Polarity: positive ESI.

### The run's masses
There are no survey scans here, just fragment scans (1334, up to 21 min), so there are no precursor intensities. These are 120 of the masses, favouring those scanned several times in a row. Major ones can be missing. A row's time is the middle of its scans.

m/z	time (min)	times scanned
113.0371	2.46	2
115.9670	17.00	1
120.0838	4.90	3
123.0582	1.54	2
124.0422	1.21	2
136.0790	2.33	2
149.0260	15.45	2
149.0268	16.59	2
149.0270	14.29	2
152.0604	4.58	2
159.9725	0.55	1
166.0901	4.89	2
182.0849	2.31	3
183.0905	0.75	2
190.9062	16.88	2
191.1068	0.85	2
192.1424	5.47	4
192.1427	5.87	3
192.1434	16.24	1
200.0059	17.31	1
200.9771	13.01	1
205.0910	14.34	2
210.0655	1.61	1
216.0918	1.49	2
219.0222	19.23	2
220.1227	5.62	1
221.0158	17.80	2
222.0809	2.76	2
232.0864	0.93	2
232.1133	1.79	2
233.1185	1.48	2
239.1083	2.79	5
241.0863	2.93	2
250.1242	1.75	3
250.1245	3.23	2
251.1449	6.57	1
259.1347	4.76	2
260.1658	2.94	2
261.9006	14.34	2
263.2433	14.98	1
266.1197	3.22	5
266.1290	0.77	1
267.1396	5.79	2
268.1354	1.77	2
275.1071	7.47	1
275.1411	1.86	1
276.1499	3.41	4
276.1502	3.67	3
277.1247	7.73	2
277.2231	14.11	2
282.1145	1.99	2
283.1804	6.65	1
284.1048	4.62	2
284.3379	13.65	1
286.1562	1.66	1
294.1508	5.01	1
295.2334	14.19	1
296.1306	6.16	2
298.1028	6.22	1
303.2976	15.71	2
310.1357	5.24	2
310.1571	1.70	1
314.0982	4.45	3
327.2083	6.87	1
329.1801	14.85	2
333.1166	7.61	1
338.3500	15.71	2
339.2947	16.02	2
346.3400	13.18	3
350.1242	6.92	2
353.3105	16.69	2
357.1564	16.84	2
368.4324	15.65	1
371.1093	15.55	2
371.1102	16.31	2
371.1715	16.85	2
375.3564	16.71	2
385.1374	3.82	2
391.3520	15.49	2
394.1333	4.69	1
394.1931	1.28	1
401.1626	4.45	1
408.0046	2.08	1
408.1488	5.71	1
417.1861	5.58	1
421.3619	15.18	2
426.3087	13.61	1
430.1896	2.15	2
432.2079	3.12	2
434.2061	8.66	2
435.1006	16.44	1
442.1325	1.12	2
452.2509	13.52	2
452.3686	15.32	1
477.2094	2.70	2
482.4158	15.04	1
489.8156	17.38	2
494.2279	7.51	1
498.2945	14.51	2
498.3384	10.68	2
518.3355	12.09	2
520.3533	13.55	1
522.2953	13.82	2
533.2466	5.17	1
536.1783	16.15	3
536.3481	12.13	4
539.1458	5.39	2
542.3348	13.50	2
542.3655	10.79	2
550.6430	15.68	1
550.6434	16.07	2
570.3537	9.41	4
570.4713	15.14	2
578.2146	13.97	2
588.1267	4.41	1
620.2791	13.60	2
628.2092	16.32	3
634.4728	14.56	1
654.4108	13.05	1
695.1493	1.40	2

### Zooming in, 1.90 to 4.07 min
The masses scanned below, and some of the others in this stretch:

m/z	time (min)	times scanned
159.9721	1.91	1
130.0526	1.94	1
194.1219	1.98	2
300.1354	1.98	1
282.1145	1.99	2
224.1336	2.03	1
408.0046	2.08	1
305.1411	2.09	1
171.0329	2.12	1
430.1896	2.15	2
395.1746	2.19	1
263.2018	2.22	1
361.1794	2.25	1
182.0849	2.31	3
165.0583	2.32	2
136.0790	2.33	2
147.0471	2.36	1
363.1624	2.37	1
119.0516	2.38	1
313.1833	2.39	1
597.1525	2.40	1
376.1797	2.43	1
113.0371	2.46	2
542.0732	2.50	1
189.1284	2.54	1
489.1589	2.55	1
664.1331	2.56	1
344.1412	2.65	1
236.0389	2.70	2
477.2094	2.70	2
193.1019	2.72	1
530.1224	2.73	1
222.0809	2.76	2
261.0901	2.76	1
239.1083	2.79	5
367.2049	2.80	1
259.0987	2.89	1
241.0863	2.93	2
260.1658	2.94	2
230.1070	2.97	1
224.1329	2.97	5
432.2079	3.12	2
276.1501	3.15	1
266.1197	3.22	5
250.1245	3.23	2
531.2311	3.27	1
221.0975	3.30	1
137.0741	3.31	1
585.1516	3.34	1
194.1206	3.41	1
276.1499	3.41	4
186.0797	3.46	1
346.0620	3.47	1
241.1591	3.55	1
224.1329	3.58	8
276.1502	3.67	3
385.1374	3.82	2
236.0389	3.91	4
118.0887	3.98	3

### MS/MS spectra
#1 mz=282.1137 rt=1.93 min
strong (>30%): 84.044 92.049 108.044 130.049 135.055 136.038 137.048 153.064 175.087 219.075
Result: Formula candidates: C10H21NO6P+ 0.30; C12H16N3O5+ 0.19. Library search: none.

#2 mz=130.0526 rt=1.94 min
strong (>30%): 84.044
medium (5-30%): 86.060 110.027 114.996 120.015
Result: Tentative composition C5H8NO3+. A better scan would help confirm this.
Annotated peaks: m/z 84.044 C4H6NO+ (CH2O2 lost); m/z 86.060 C4H8NO+ (CO2 lost)

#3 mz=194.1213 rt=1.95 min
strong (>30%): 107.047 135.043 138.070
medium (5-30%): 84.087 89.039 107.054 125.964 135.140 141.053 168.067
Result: Tentative composition C11H16NO2+. A better scan would help confirm this. Much of the strong signal is not assigned to this ion.

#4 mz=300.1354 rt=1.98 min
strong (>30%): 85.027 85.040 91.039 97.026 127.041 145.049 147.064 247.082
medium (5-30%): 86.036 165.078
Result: Small ions: 91.039 C3H7O3+, 85.040 C3H5N2O+. No confident formula. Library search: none.

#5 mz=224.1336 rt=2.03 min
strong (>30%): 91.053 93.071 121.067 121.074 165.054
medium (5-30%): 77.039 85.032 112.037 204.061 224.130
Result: No confident formula. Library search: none.

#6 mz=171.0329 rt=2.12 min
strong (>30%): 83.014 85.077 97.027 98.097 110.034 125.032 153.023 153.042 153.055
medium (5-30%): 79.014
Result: No confident formula. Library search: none.

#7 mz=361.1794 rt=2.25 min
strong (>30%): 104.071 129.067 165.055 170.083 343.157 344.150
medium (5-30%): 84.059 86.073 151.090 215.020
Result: Neutral losses: NH3 to 344.150. Small ions: 104.071 C4H10NO2+. No confident formula. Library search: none.

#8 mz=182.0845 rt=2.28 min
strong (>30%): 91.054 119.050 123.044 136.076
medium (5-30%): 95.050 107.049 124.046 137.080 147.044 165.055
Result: [M+H]+ of C9H11NO3, probably Tyrosine, NC(Cc1ccc(O)cc1)C(=O)O.
Chance of each structure for C9H11NO3 [M+H]+: 0.90 Tyrosine, NC(Cc1ccc(O)cc1)C(=O)O; 0.10 other
Annotated peaks: m/z 91.054 C7H7+ benzyl/tropylium; m/z 95.050 C6H7O+ (*c1ccc(O)cc1); m/z 107.049 C7H7O+ hydroxybenzyl; m/z 119.050 C8H7O+ (CH5NO2 lost); m/z 123.044 C7H7O2+ (C2H5NO lost); m/z 136.076 C8H10NO+ tyrosine immonium; m/z 147.044 C9H7O2+ (H2O + NH3 lost); m/z 165.055 C9H9O3+ (NH3 lost)

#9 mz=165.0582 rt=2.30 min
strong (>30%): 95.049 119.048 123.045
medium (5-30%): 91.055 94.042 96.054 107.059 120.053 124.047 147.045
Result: Appears at about the same time as scan 8, and together they fit one molecule, C9H11NO3, as [M+H]+ there and [M+H-NH3]+ here. The ion is then C9H9O3+.
Annotated peaks: m/z 91.055 C7H7+ (C2H2O3 lost); m/z 95.049 C6H7O+ (C3H2O2 lost); m/z 119.048 C8H7O+ (CH2O2 lost); m/z 123.045 C7H7O2+ (C2H2O lost); m/z 147.045 C9H7O2+ (H2O lost)

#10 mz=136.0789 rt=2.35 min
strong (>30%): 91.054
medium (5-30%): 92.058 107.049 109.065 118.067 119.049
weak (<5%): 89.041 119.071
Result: Composition C8H10NO+; not identified further.
Annotated peaks: m/z 91.054 C7H7+ (CH3NO lost); m/z 107.049 C7H7O+ (CH3N lost); m/z 109.065 C7H9O+ (HCN lost); m/z 118.067 C8H8N+ (H2O lost); m/z 119.049 C8H7O+ (NH3 lost)

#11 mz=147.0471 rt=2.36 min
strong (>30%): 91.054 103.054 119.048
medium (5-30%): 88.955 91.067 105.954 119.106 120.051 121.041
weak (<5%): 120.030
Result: Tentative composition C9H7O2+. A better scan would help confirm this.
Annotated peaks: m/z 91.054 C7H7+ (C2O2 lost); m/z 103.054 C8H7+ (CO2 lost); m/z 119.048 C8H7O+ (CO lost)

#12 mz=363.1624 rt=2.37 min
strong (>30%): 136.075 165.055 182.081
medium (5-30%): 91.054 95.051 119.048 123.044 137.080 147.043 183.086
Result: Comes out with scan 8, and the two masses fit one molecule, C9H11NO3, as [M+H]+ there and [2M+H]+ here. That would make the ion C18H23N2O6+.
Annotated peaks: m/z 91.054 C7H7+; m/z 95.051 C6H7O+; m/z 119.048 C8H7O+; m/z 123.044 C7H7O2+; m/z 136.075 C8H10NO+; m/z 147.043 C9H7O2+; m/z 165.055 C9H9O3+; m/z 182.081 C9H12NO3+

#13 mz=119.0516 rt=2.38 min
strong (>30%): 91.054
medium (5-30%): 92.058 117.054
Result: C8H7O+; most likely C8H6O as [M+H]+. No structure assigned. A better scan would help confirm this.
Chance of each structure for C8H6O [M+H]+: 0.25 Benzofuran, c1ccc2occc2c1; 0.75 other
Annotated peaks: m/z 91.054 C7H7+ (CO lost)

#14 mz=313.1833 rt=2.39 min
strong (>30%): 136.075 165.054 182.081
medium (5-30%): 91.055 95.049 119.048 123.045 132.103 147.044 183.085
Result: Small ions: 91.055 C7H7+. Commonly read as 91.055 (benzyl or tropylium), though other structures fit. No confident formula. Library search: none.

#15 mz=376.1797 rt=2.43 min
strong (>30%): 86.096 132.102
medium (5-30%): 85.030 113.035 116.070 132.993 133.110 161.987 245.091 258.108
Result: Tentative composition C20H26NO6+.
Chance of each structure for C20H25NO6 [M+H]+: 0.15 CCCCC(NC(=O)C(C)Oc1ccc2c(C)c(C)c(=O)oc2c1)C(=O)O; 0.07 CCCCC(NC(=O)C(C)Oc1ccc2c(CC)cc(=O)oc2c1)C(=O)O; 0.03 Cc1c(C)c2ccc(OC(C)C(=O)NC(CC(C)C)C(=O)O)cc2oc1=O; 0.03 CCc1cc(=O)oc2cc(OC(C)C(=O)NC(CC(C)C)C(=O)O)ccc12; 0.72 other
Annotated peaks: m/z 85.030 C4H5O2+; m/z 86.096 C5H12N+; m/z 116.070 C5H10NO2+; m/z 132.102 C6H14NO2+

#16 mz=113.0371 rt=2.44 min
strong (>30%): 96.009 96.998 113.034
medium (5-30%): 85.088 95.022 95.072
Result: Neutral losses: NH3 to 96.009. Small ions: 96.009 C4H2NO2+. No confident formula. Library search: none.

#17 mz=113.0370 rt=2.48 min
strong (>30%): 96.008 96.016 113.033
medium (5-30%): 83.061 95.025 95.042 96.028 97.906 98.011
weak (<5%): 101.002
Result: Neutral losses: H2O to 95.025. No confident formula. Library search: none.

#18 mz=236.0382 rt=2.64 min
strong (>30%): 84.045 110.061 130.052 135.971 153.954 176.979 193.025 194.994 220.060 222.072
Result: No confident formula. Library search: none.

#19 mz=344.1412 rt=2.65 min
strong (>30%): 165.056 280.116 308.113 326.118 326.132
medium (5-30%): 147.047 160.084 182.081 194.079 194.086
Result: No confident formula. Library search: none.

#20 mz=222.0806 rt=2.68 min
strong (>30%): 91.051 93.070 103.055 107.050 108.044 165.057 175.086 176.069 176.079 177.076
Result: Tentative composition C11H12NO4+. A better scan would help confirm this.

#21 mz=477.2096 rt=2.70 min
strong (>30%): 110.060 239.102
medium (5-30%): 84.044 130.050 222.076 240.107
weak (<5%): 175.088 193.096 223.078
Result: Formula candidates: C24H33N2O6S+ 0.08. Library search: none.

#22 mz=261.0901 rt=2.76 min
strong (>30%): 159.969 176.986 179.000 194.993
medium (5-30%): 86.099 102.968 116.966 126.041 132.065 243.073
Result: Small ions: 132.065 C5H10NO3+. No confident formula. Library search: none.

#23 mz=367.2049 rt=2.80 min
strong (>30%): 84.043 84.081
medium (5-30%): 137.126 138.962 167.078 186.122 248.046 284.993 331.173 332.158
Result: Tentative composition C22H27N2O3+. Much of the strong signal is not assigned to this ion.

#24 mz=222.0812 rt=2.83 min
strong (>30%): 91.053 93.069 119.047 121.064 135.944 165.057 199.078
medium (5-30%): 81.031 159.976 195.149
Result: Formula candidates: C8H16NO4S+ 0.09. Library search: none.

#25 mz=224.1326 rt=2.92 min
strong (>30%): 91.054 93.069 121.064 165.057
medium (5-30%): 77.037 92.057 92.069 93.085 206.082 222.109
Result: Composition C12H18NO3+; not identified further. A better scan would help confirm this.

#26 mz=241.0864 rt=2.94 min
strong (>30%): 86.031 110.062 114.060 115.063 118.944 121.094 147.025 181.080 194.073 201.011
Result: No confident formula. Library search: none.

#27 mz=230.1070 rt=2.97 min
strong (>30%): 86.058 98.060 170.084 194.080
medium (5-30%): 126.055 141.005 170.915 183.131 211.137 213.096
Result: Neutral losses: C2H4O2 to 170.084. No confident formula. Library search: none.

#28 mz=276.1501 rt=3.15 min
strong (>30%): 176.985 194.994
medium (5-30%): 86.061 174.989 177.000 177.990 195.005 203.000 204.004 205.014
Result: Small ions: 86.061 C4H8NO+. No confident formula. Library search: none.

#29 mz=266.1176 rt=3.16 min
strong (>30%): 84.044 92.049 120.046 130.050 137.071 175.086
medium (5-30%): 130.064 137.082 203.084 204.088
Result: C12H16N3O4+; most likely C12H15N3O4 as [M+H]+. No structure assigned.
Annotated peaks: m/z 84.044 C4H6NO+; m/z 92.049 C6H6N+; m/z 120.046 C7H6NO+; m/z 130.050 C5H8NO3+; m/z 130.064 C9H8N+; m/z 137.071 C7H9N2O+; m/z 175.086 C10H11N2O+ (C2H5NO3 lost); m/z 203.084 C11H11N2O2+ (CH5NO2 lost)

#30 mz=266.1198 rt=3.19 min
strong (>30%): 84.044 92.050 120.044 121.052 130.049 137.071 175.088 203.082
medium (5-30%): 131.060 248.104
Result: C12H16N3O4+; most likely C12H15N3O4 as [M+H]+. No structure assigned.
Annotated peaks: m/z 84.044 C4H6NO+; m/z 92.050 C6H6N+; m/z 120.044 C7H6NO+; m/z 130.049 C5H8NO3+; m/z 131.060 C8H7N2+; m/z 137.071 C7H9N2O+; m/z 175.088 C10H11N2O+ (C2H5NO3 lost); m/z 203.082 C11H11N2O2+ (CH5NO2 lost); m/z 248.104 C12H14N3O3+ (H2O lost)

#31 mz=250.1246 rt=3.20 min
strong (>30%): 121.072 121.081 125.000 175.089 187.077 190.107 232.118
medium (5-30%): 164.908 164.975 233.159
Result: Neutral losses: C2H5NO2 to 175.089, C5H7NO3 to 121.081. No confident formula. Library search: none.

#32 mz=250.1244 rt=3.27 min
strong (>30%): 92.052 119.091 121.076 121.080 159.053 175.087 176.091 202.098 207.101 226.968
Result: Neutral losses: C5H7NO3 to 121.080. No confident formula. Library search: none.

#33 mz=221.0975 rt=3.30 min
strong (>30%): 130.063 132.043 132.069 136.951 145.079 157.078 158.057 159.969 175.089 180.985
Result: Neutral losses: CH2O2 to 175.089, CH2O2 + H2O to 157.078. No confident formula. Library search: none.

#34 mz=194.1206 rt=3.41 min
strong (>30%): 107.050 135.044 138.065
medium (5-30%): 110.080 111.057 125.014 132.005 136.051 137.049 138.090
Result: Composition C11H16NO2+; not identified further. A better scan would help confirm this.

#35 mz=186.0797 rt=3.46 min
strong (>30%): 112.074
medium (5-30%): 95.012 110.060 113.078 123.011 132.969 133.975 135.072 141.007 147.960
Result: Formula candidates: C8H12NO4+ 0.08. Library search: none.

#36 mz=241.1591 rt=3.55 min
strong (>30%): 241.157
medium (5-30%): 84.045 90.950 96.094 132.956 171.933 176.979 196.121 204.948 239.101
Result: No confident formula. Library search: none.

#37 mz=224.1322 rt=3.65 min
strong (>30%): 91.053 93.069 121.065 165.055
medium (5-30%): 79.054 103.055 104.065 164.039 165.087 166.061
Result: Composition C12H18NO3+; not identified further.
Annotated peaks: m/z 79.054 C6H7+; m/z 91.053 C7H7+; m/z 93.069 C7H9+; m/z 103.055 C8H7+; m/z 121.065 C8H9O+; m/z 165.055 C9H9O3+ (C3H9N lost)

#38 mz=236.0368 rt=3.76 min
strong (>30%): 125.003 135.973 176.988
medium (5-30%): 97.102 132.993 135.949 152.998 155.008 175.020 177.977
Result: No confident formula. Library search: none.

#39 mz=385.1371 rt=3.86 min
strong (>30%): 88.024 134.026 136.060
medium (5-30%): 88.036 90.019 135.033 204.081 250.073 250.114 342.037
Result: Tentatively S-adenosylhomocysteine, Nc1ncnc2c1ncn2C1OC(CSCCC(N)C(=O)O)C(O)C1O (C14H20N6O5S, [M+H]+). A better scan would help confirm this.
Chance of each structure for C14H20N6O5S [M+H]+: 0.69 S-adenosylhomocysteine, Nc1ncnc2c1ncn2C1OC(CSCCC(N)C(=O)O)C(O)C1O; 0.03 Nc1ncnc2c1ncn2C1OC(C(O)SCCC(N)C(=O)O)CC1O; 0.28 other
Annotated peaks: m/z 90.019 C2H4NO3+; m/z 204.081 C7H14N3O2S+

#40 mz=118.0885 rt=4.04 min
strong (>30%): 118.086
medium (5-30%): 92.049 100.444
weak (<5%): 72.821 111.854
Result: Tentative composition C5H12NO2+. A better scan would help confirm this.

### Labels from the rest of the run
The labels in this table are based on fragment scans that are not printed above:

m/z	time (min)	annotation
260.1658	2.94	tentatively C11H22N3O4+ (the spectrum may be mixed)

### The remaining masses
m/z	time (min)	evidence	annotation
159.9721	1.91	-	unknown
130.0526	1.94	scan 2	tentatively C5H8NO3+
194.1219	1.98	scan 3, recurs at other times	tentatively C11H16NO2+ (the spectrum may be mixed) (perhaps background, or a peak's tail)
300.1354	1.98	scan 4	unknown
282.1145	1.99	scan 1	unknown
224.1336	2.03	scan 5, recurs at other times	unknown (perhaps background, or a peak's tail)
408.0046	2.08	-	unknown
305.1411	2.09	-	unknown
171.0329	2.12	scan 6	unknown
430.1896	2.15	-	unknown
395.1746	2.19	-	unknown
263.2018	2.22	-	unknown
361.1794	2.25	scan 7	unknown
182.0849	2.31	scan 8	likely Tyrosine, C9H11NO3 [M+H]+
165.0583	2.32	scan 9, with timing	probably [M+H-NH3]+ of the molecule that gives 182.0849 (likely Tyrosine)
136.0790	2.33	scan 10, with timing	probably [M+NH4]+ of the molecule that gives 119.0516 (C8H6O)
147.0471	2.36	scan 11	tentatively C9H7O2+
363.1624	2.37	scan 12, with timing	probably [2M+H]+ of the molecule that gives 182.0849 (likely Tyrosine)
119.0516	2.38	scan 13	probably C8H6O [M+H]+
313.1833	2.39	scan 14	unknown
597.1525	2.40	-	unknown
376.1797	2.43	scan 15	tentatively C20H26NO6+
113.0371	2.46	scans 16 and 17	unknown
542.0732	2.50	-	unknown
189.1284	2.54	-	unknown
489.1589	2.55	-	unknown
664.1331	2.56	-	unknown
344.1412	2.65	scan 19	unknown
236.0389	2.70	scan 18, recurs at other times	unknown (perhaps background, or a peak's tail)
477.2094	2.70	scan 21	unknown
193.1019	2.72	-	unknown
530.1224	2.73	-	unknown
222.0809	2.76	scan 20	tentatively C11H12NO4+
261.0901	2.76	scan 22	unknown
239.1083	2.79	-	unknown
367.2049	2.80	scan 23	tentatively C22H27N2O3+ (the spectrum may be mixed)
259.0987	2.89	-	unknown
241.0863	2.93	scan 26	unknown
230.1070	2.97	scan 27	unknown
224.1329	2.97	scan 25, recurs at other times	probably C12H18NO3+ (perhaps background, or a peak's tail)
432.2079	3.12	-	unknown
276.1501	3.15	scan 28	unknown
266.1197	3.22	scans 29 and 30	probably C12H15N3O4 [M+H]+
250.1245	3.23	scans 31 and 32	unknown
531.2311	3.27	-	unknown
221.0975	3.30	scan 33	unknown
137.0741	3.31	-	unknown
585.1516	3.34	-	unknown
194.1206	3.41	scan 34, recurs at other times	probably C11H16NO2+ (perhaps background, or a peak's tail)
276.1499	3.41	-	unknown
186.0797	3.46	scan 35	unknown
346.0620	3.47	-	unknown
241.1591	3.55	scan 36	unknown
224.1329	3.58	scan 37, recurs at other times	C12H18NO3+ (perhaps background, or a peak's tail)
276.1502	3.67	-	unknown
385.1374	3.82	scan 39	tentatively S-adenosylhomocysteine, C14H20N6O5S [M+H]+
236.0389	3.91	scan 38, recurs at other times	unknown (perhaps background, or a peak's tail)
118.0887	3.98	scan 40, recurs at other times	tentatively C5H12NO2+ (perhaps background, or a peak's tail)

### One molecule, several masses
- At 2.31 min, 3 masses probably come from one molecule, likely Tyrosine (C9H11NO3): 182.0849 [M+H]+, 363.1624 [2M+H]+ and 165.0583 [M+H-NH3]+.
- At 2.38 min, 2 masses probably come from one molecule, C8H6O: 119.0516 [M+H]+ and 136.0790 [M+NH4]+.